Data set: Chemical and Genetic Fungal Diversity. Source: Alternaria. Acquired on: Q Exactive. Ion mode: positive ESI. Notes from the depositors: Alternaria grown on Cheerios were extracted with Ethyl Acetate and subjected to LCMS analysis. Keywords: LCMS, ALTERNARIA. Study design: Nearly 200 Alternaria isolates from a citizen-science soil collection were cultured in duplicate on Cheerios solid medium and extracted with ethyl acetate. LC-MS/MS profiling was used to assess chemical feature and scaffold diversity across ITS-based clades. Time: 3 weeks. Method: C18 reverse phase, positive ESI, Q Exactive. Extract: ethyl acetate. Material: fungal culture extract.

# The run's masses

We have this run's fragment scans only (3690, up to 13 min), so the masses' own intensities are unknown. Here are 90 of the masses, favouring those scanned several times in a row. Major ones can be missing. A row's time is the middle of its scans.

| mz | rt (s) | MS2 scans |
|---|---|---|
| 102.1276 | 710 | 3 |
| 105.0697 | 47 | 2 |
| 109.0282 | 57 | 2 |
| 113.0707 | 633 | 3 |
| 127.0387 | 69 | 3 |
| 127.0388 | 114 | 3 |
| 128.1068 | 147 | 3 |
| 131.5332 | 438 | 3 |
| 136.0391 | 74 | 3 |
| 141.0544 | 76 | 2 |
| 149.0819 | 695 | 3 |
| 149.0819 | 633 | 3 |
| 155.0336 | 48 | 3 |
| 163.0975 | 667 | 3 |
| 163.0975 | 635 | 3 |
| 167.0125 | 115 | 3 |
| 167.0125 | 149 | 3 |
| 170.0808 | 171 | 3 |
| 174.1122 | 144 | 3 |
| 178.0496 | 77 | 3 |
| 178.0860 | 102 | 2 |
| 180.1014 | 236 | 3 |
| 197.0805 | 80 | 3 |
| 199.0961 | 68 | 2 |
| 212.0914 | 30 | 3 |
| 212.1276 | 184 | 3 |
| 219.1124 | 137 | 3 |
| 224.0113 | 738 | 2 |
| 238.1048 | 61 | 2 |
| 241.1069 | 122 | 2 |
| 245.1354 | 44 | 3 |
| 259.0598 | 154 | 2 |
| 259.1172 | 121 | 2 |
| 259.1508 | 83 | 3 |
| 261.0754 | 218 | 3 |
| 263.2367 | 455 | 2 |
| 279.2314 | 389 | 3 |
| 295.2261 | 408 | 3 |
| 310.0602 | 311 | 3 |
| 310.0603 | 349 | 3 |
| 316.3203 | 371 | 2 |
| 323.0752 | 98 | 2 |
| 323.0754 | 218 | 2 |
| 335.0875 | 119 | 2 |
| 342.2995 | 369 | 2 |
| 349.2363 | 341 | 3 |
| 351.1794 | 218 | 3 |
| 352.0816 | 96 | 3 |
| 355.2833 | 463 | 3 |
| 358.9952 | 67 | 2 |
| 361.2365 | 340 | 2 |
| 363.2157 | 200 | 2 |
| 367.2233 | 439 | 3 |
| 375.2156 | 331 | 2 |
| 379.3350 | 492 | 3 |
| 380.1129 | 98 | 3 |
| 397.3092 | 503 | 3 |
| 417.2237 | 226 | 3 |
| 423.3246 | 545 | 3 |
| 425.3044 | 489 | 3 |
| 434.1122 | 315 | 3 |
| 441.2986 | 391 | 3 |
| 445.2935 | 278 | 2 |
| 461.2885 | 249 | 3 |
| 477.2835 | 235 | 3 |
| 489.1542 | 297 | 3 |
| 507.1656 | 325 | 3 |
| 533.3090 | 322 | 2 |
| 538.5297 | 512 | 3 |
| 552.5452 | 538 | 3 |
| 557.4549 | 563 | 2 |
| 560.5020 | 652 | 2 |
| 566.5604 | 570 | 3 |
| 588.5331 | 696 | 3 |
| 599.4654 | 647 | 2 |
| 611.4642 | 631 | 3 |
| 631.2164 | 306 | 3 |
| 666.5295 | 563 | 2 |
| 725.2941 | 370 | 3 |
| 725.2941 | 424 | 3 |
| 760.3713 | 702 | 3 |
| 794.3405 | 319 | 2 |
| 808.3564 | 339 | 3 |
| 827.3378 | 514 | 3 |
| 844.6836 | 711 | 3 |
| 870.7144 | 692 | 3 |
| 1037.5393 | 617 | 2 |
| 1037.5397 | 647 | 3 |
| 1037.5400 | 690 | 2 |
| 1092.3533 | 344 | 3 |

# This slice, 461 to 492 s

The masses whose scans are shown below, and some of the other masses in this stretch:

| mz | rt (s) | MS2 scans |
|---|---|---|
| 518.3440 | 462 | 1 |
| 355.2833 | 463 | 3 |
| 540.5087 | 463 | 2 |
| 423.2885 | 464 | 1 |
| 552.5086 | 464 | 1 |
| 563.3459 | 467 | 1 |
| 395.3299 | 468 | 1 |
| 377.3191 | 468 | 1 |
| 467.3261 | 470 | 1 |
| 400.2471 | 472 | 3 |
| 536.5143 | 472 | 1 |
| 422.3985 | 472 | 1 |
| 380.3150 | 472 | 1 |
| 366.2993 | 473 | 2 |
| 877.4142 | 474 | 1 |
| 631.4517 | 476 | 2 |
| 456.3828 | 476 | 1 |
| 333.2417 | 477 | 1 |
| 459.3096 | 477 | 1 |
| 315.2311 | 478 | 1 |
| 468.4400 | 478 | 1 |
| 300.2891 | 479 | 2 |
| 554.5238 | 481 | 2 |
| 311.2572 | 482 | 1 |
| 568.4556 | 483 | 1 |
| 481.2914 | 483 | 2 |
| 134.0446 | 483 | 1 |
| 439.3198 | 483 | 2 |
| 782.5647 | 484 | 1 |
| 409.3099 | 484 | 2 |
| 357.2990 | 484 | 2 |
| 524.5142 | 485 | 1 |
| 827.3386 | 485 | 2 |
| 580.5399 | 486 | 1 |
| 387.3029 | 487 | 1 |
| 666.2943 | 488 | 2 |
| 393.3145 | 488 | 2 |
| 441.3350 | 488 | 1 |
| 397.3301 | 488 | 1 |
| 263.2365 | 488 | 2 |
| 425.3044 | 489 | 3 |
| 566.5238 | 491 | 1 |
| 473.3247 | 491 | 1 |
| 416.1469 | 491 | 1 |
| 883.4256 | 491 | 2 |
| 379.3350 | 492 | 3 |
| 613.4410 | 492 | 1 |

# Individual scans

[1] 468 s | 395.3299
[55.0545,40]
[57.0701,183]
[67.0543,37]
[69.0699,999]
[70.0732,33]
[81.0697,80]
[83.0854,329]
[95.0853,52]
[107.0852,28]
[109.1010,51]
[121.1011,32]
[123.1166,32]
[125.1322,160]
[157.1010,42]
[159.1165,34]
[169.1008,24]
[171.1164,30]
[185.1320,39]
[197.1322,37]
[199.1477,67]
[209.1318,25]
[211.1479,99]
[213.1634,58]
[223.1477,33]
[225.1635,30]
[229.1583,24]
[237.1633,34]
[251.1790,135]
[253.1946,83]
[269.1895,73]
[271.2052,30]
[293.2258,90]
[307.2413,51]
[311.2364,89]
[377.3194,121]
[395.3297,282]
Likely formula C28H42O ([M+H]+, ion C28H43O+).
Fragment ions:
- 395.3297 = C28H43O+ (precursor)
- 377.3194 = C28H41+
- 311.2364 = C22H31O+
- 307.2413 = C23H31+
- 293.2258 = C22H29+
- 269.1895 = C19H25O+
- 253.1946 = C19H25+
- 251.1790 = C19H23+
- 213.1634 = C16H21+
- 211.1479 = C16H19+
- 199.1477 = C15H19+
- 157.1010 = C12H13+
- 125.1322 = C9H17+
- 109.1010 = C8H13+
- 95.0853 = C7H11+
- 83.0854 = C6H11+
- 81.0697 = C6H9+
- 69.0699 = C5H9+
- 57.0701 = C4H9+
Candidates, with the chance of each:
- CC(C)C(C)C=CC(C)C1CC=C2C3=C(CCC21C)C1(C)CCC(O)CC1=CC3 as [M+H]+ (0.34)
- Cerevisterol, CC(C)C(C)C=CC(C)C1CCC2C3=CC(O)C4(O)CC(O)CCC4(C)C3CCC21C as [M+H-2H2O]+ (0.14)
- something else (0.52)

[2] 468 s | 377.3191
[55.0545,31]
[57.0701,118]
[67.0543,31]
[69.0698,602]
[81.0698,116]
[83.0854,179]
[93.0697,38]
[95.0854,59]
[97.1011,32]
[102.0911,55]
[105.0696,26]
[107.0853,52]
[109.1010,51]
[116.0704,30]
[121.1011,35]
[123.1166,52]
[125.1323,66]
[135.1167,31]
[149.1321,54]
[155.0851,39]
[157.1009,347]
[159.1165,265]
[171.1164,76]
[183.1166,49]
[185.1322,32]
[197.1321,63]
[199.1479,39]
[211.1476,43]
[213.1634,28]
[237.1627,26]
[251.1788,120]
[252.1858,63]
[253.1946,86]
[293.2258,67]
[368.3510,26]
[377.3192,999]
Appears at about the same time as scan 1, and together they fit one molecule, C28H42O, as [M+H]+ there and [M+H-H2O]+ here. The ion is then C28H41+.
Fragment ions:
- 377.3192 = C28H41+ (precursor)
- 293.2258 = C22H29+
- 253.1946 = C19H25+
- 252.1858 = C19H24+•
- 251.1788 = C19H23+
- 237.1627 = C18H21+
- 213.1634 = C16H21+
- 211.1476 = C16H19+
- 199.1479 = C15H19+
- 197.1321 = C15H17+
- 185.1322 = C14H17+
- 183.1166 = C14H15+
- 171.1164 = C13H15+
- 159.1165 = C12H15+
- 157.1009 = C12H13+
- 155.0851 = C12H11+
- 149.1321 = C11H17+
- 135.1167 = C10H15+
- 125.1323 = C9H17+
- 123.1166 = C9H15+
- 109.1010 = C8H13+
- 107.0853 = C8H11+
- 105.0696 = C8H9+
- 97.1011 = C7H13+
- 95.0854 = C7H11+
- 93.0697 = C7H9+
- 83.0854 = C6H11+
- 81.0698 = C6H9+
- 69.0698 = C5H9+
- 67.0543 = C5H7+
- 57.0701 = C4H9+
- 55.0545 = C4H7+

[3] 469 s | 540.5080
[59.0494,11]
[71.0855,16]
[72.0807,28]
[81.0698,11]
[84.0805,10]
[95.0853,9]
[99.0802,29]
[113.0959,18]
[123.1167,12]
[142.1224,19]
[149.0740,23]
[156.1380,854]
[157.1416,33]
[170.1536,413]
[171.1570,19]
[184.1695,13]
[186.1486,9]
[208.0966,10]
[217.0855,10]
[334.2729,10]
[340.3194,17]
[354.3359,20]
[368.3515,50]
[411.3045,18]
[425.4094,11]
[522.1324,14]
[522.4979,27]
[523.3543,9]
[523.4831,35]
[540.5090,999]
Level 4: C32H65N3O3 | [M+H]+.
Fragment ions:
- 540.5090 = C32H66N3O3+ (precursor)
- 523.4831 = C32H63N2O3+
- 368.3515 = C23H46NO2+
- 170.1536 = C10H20NO+
- 156.1380 = C9H18NO+

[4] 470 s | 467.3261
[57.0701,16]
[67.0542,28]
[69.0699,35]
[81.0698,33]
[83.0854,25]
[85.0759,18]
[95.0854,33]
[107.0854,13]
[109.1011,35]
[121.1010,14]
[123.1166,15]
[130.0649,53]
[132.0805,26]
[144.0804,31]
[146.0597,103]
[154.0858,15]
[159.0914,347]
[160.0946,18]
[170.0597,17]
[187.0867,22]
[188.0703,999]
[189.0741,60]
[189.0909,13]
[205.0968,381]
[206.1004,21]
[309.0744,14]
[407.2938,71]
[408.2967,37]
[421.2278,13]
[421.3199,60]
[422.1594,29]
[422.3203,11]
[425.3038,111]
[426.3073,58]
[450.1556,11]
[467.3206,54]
Likely formula C29H42N2O3 ([M+H]+, ion C29H43N2O3+).
Fragment ions:
- 467.3206 = C29H43N2O3+ (precursor)
- 425.3038 = C28H41O3+
- 421.3199 = C28H41N2O+
- 407.2938 = C28H39O2+
- 205.0968 = C11H13N2O2+
- 188.0703 = C11H10NO2+
- 159.0914 = C10H11N2+
- 146.0597 = C9H8NO+
- 130.0649 = C9H8N+

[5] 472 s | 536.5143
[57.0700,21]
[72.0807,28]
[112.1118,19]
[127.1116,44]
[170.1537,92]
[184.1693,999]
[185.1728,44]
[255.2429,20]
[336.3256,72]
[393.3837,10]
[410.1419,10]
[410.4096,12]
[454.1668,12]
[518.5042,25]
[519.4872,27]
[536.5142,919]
Likely formula C33H65N3O2 ([M+H]+, ion C33H66N3O2+).
Fragment ions:
- 536.5142 = C33H66N3O2+ (precursor)
- 336.3256 = C22H42NO+
- 184.1693 = C11H22NO+
- 170.1537 = C10H20NO+
- 127.1116 = C8H15O+
Candidates for C33H65N3O2 [M+H]+, with the chance of each:
- CCCCCCCCC=CCCCCCCCC(=O)NCCCCNCCCNC(=O)CCCCCCC (in silico) (0.08)
- CCCCCCCCC=CCCCCCCCC(=O)NCCCCN(CCCN)C(=O)CCCCCCC (in silico) (0.03)
- something else (0.89)

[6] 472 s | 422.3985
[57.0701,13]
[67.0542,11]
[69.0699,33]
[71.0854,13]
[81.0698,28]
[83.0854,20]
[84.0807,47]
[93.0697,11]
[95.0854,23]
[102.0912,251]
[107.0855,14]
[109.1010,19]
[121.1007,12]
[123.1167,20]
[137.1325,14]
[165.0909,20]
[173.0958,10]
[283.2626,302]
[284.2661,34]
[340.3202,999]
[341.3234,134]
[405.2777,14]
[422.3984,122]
The ion is C27H52NO2+.
Fragment ions:
- 422.3984 = C27H52NO2+ (precursor)
- 340.3202 = C21H42NO2+
- 283.2626 = C18H35O2+
- 102.0912 = C5H12NO+
- 84.0807 = C5H10N+

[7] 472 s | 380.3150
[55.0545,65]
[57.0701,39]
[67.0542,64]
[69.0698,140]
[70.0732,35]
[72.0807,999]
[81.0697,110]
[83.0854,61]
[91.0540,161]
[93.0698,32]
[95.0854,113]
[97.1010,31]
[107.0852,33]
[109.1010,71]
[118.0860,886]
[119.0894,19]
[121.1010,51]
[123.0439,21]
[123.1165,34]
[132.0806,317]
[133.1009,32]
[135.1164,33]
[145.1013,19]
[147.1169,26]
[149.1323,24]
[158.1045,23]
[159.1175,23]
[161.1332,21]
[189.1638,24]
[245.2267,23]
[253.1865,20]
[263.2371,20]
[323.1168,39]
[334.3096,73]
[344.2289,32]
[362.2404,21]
Likely formula C23H41NO3 ([M+H]+, ion C23H42NO3+). Likely class: Carboxylic acids and derivatives.
Fragment ions:
- 334.3096 = C22H40NO+
- 132.0806 = C9H10N+
- 118.0860 = C5H12NO2+
- 109.1010 = C8H13+
- 95.0854 = C7H11+
- 91.0540 = C7H7+
- 83.0854 = C6H11+
- 81.0697 = C6H9+
- 72.0807 = C4H10N+
- 69.0698 = C5H9+
- 67.0542 = C5H7+
- 55.0545 = C4H7+

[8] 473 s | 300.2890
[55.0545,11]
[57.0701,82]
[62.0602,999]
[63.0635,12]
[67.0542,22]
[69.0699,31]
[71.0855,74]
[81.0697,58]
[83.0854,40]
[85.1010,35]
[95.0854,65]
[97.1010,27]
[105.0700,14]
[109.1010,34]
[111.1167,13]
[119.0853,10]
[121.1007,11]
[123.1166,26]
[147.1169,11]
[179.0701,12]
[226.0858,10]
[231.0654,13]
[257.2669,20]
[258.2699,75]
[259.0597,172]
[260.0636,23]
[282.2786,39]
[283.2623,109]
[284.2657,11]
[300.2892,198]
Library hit: Palmitoylethanolamide; C18H37NO2; [M+H]+; CCCCCCCCCCCCCCCC(=O)NCCO. The spectrum does not place double bonds or branches.
Fragment ions:
- 300.2892 = C18H38NO2+ (precursor)
- 283.2623 = C18H35O2+
- 282.2786 = C18H36NO+
- 123.1166 = C9H15+
- 109.1010 = C8H13+
- 97.1010 = C7H13+
- 95.0854 = C7H11+
- 85.1010 = C6H13+
- 83.0854 = C6H11+
- 81.0697 = C6H9+
- 71.0855 = C5H11+
- 69.0699 = C5H9+
- 67.0542 = C5H7+
- 62.0602 = C2H8NO+
- 57.0701 = C4H9+
- 55.0545 = C4H7+

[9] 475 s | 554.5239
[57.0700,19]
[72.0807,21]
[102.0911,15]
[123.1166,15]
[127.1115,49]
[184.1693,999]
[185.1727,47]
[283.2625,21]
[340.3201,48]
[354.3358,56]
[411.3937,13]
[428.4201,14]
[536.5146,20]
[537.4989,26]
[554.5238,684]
Ion formula probably C33H68N3O3+. This ion alone may not settle the call.
Fragment ions:
- 554.5238 = C33H68N3O3+ (precursor)
- 354.3358 = C22H44NO2+
- 340.3201 = C21H42NO2+
- 184.1693 = C11H22NO+
- 127.1115 = C8H15O+

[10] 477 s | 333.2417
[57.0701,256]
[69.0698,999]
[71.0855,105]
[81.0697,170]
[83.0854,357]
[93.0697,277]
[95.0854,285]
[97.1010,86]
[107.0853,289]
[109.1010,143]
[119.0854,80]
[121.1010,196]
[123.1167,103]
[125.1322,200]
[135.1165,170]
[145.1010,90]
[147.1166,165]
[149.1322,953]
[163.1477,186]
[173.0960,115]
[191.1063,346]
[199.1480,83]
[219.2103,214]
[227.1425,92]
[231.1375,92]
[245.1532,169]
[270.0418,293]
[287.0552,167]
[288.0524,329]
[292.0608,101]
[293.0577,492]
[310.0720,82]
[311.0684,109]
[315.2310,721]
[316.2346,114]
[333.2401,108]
The ion is C21H33O3+.
Fragment ions:
- 333.2401 = C21H33O3+ (precursor)
- 315.2310 = C21H31O2+
- 245.1532 = C16H21O2+
- 231.1375 = C15H19O2+
- 219.2103 = C16H27+
- 199.1480 = C15H19+
- 191.1063 = C12H15O2+
- 173.0960 = C12H13O+
- 163.1477 = C12H19+
- 149.1322 = C11H17+
- 147.1166 = C11H15+
- 145.1010 = C11H13+
- 135.1165 = C10H15+
- 125.1322 = C9H17+
- 123.1167 = C9H15+
- 119.0854 = C9H11+
- 109.1010 = C8H13+
- 107.0853 = C8H11+
- 97.1010 = C7H13+
- 95.0854 = C7H11+
- 93.0697 = C7H9+
- 83.0854 = C6H11+
- 81.0697 = C6H9+
- 71.0855 = C5H11+
- 69.0698 = C5H9+
- 57.0701 = C4H9+

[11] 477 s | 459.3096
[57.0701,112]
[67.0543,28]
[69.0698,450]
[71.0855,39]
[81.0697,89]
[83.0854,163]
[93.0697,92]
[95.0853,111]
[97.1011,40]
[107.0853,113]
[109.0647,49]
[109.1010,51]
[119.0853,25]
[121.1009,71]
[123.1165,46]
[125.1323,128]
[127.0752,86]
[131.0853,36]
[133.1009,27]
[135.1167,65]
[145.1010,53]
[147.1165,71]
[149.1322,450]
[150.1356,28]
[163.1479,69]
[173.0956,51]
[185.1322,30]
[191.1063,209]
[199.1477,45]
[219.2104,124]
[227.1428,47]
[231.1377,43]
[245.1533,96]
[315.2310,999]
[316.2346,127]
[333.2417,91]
The ion is C28H43O5+.
Fragment ions:
- 333.2417 = C21H33O3+
- 315.2310 = C21H31O2+
- 245.1533 = C16H21O2+
- 231.1377 = C15H19O2+
- 227.1428 = C16H19O+
- 219.2104 = C16H27+
- 199.1477 = C15H19+
- 191.1063 = C12H15O2+
- 173.0956 = C12H13O+
- 163.1479 = C12H19+
- 149.1322 = C11H17+
- 147.1165 = C11H15+
- 145.1010 = C11H13+
- 135.1167 = C10H15+
- 127.0752 = C7H11O2+
- 125.1323 = C9H17+
- 123.1165 = C9H15+
- 109.1010 = C8H13+
- 109.0647 = C7H9O+
- 107.0853 = C8H11+
- 95.0853 = C7H11+
- 93.0697 = C7H9+
- 83.0854 = C6H11+
- 81.0697 = C6H9+
- 69.0698 = C5H9+
- 57.0701 = C4H9+

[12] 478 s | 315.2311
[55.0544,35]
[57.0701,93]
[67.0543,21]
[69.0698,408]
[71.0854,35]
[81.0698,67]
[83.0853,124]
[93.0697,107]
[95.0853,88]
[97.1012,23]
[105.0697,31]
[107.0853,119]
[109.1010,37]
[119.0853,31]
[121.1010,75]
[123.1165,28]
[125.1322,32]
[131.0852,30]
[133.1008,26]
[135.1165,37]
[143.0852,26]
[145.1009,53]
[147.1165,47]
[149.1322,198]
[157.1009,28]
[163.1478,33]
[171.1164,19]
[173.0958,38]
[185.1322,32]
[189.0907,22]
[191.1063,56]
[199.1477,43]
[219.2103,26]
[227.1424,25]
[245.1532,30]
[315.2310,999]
The ion is C21H31O2+.
Fragment ions:
- 315.2310 = C21H31O2+ (precursor)
- 245.1532 = C16H21O2+
- 227.1424 = C16H19O+
- 219.2103 = C16H27+
- 199.1477 = C15H19+
- 191.1063 = C12H15O2+
- 189.0907 = C12H13O2+
- 185.1322 = C14H17+
- 173.0958 = C12H13O+
- 171.1164 = C13H15+
- 163.1478 = C12H19+
- 157.1009 = C12H13+
- 149.1322 = C11H17+
- 147.1165 = C11H15+
- 145.1009 = C11H13+
- 143.0852 = C11H11+
- 135.1165 = C10H15+
- 133.1008 = C10H13+
- 131.0852 = C10H11+
- 125.1322 = C9H17+
- 123.1165 = C9H15+
- 119.0853 = C9H11+
- 109.1010 = C8H13+
- 107.0853 = C8H11+
- 105.0697 = C8H9+
- 97.1012 = C7H13+
- 95.0853 = C7H11+
- 93.0697 = C7H9+
- 83.0853 = C6H11+
- 81.0698 = C6H9+
- 71.0854 = C5H11+
- 69.0698 = C5H9+
- 67.0543 = C5H7+
- 57.0701 = C4H9+
- 55.0544 = C4H7+

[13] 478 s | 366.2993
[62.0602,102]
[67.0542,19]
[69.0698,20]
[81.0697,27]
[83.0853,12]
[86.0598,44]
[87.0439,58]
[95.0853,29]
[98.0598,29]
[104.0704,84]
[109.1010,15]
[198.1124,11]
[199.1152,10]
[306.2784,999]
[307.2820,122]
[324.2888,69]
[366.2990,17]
Likely formula C22H39NO3 ([M+H]+, ion C22H40NO3+).
Fragment ions:
- 366.2990 = C22H40NO3+ (precursor)
- 324.2888 = C20H38NO2+
- 306.2784 = C20H36NO+
- 104.0704 = C4H10NO2+
- 87.0439 = C4H7O2+
- 86.0598 = C4H8NO+
- 62.0602 = C2H8NO+
Candidates for C22H39NO3 [M+H]+, with the chance of each:
- CCCCCC=CCC=CCCCCCCCC(=O)NCCOC(C)=O (in silico) (0.22)
- something else (0.78)

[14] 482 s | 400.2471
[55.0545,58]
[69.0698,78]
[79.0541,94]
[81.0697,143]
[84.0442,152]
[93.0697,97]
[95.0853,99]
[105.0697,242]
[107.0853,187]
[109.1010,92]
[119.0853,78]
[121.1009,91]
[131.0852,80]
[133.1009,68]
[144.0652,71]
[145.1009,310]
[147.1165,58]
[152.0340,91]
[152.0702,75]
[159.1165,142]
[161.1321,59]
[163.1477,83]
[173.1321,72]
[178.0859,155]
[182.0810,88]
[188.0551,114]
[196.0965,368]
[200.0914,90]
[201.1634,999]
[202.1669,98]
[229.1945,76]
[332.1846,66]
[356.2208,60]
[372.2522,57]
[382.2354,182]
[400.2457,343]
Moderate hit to Altersetin, C1=CC(C=CC=CC)C(C)(C(O)=C2C(=O)C(C(C)O)N=C2O)C2CCC(C)CC12; C24H33NO4 as [M+H]+. The formula is firmer than the structure. Alternative with the same formula: CC=CC=CC1C=CC2CC(C)CCC2C1(C)C(=O)c1c(O)[nH]c(C(C)O)c1O.
Fragment ions:
- 400.2457 = C24H34NO4+ (precursor)
- 332.1846 = C19H26NO4+
- 201.1634 = C15H21+
- 196.0965 = C10H14NO3+
- 182.0810 = C9H12NO3+
- 178.0859 = C10H12NO2+
- 173.1321 = C13H17+
- 163.1477 = C12H19+
- 161.1321 = C12H17+
- 159.1165 = C12H15+
- 152.0702 = C8H10NO2+
- 152.0340 = C7H6NO3+
- 147.1165 = C11H15+
- 145.1009 = C11H13+
- 133.1009 = C10H13+
- 131.0852 = C10H11+
- 119.0853 = C9H11+
- 109.1010 = C8H13+
- 107.0853 = C8H11+
- 105.0697 = C8H9+
- 95.0853 = C7H11+
- 93.0697 = C7H9+
- 84.0442 = C4H6NO+
- 81.0697 = C6H9+
- 79.0541 = C6H7+

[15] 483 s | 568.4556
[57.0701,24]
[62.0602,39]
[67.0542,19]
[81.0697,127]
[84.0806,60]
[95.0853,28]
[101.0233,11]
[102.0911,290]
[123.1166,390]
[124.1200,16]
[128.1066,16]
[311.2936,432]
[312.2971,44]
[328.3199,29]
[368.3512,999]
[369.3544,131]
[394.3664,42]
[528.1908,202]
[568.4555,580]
Likely formula C33H61NO6 ([M+H]+, ion C33H62NO6+). Likely class: Fatty Acyls.
Fragment ions:
- 568.4555 = C33H62NO6+ (precursor)
- 394.3664 = C25H48NO2+
- 368.3512 = C23H46NO2+
- 311.2936 = C20H39O2+
- 123.1166 = C9H15+
- 102.0911 = C5H12NO+
- 84.0806 = C5H10N+
- 81.0697 = C6H9+
Candidates for C33H61NO6 [M+H]+, with the chance of each:
- CCCCCCCCCCCCCCCCCC(=O)OCCN1C(C)(C)CC(OC(=O)CCC(=O)O)CC1(C)C (in silico) (0.22)
- something else (0.78)

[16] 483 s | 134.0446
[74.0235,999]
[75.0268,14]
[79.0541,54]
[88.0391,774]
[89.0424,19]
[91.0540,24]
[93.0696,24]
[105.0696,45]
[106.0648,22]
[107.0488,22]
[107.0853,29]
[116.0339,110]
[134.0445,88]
Best structure, with high confidence: Aspartic acid, NC(CC(=O)O)C(=O)O (C4H7NO4, [M+H]+). Likely class: Carboxylic acids and derivatives.
Fragment ions:
- 134.0445 = C4H8NO4+ (precursor)
- 116.0339 = C4H6NO3+
- 88.0391 = C3H6NO2+
- 74.0235 = C2H4NO2+
Candidates for C4H7NO4 [M+H]+, with the chance of each:
- Aspartic acid, NC(CC(=O)O)C(=O)O (0.96)
- something else (0.04)

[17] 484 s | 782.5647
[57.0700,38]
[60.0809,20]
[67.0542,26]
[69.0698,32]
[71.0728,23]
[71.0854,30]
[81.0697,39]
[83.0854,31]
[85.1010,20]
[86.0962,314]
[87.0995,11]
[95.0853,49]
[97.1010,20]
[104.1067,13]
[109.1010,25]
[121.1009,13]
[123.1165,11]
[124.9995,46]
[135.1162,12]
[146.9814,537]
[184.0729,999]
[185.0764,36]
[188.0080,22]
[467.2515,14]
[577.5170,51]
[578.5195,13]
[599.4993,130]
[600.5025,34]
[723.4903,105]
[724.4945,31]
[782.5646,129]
The ion is C42H82NNaO8P+.
Fragment ions:
- 782.5646 = C42H82NNaO8P+ (precursor)
- 723.4903 = C39H73NaO8P+
- 599.4993 = C37H68NaO4+
- 146.9814 = C2H5NaO4P+
- 95.0853 = C7H11+
- 86.0962 = C5H12N+

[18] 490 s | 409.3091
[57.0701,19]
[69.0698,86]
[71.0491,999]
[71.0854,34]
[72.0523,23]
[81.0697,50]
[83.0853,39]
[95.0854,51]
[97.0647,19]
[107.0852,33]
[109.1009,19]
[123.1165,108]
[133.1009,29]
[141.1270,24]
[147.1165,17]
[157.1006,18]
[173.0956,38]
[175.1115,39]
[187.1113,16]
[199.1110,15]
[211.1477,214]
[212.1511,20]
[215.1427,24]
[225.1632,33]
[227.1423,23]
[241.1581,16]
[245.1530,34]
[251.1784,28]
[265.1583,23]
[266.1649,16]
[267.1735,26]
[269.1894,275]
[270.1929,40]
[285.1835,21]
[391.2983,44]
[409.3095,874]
The ion is C28H41O2+.
Fragment ions:
- 409.3095 = C28H41O2+ (precursor)
- 391.2983 = C28H39O+
- 269.1894 = C19H25O+
- 211.1477 = C16H19+
- 123.1165 = C9H15+
- 95.0854 = C7H11+
- 81.0697 = C6H9+
- 71.0491 = C4H7O+
- 69.0698 = C5H9+

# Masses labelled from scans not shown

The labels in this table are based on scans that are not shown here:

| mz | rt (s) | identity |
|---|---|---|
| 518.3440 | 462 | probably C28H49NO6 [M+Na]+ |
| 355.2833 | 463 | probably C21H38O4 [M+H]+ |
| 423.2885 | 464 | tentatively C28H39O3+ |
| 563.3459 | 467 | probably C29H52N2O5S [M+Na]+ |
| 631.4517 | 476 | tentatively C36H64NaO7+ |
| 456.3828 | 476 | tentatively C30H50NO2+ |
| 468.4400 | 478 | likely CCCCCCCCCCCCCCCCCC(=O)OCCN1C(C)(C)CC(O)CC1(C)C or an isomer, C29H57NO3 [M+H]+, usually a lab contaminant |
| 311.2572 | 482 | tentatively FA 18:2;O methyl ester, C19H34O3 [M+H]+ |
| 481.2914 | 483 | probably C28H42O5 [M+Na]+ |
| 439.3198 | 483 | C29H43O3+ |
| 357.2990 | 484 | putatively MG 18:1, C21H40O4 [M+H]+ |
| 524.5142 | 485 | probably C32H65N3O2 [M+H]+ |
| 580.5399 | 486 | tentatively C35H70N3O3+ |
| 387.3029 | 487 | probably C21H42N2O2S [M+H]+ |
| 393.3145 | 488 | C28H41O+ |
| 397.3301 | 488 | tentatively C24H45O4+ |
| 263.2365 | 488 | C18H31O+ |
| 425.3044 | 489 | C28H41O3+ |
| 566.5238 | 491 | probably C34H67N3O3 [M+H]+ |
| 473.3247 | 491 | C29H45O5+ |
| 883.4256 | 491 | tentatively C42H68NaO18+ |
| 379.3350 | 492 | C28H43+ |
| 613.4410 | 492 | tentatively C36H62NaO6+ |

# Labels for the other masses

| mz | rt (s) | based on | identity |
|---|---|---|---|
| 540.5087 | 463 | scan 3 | probably C32H65N3O3 [M+H]+ |
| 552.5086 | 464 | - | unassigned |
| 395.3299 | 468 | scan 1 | probably C28H42O [M+H]+ |
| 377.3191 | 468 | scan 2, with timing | probably [M+H-H2O]+ of the molecule that gives 395.3299 (C28H42O) |
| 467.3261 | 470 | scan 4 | probably C29H42N2O3 [M+H]+ |
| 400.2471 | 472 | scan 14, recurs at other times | tentatively Altersetin or an isomer, C24H33NO4 [M+H]+ (perhaps background, or a peak's tail) |
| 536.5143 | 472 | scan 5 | probably C33H65N3O2 [M+H]+ |
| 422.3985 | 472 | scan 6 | C27H52NO2+ |
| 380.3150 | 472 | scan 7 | probably C23H41NO3 [M+H]+ |
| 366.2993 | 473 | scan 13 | probably C22H39NO3 [M+H]+ |
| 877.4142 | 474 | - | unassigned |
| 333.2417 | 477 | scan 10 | C21H33O3+ |
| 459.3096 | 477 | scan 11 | C28H43O5+ |
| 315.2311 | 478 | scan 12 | C21H31O2+ |
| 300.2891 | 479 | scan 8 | putatively Palmitoylethanolamide or an isomer, C18H37NO2 [M+H]+ |
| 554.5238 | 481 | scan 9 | tentatively C33H68N3O3+ |
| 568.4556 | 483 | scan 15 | probably C33H61NO6 [M+H]+ |
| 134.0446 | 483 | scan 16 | Aspartic acid, C4H7NO4 [M+H]+ |
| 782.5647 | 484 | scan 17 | C42H82NNaO8P+ |
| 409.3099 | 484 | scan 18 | C28H41O2+ |
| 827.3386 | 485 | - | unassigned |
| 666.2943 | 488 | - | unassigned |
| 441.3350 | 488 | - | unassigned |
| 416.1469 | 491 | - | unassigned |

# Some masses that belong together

- At 468 s, 2 masses probably come from one molecule, C28H42O: 395.3299 [M+H]+ and 377.3191 [M+H-H2O]+.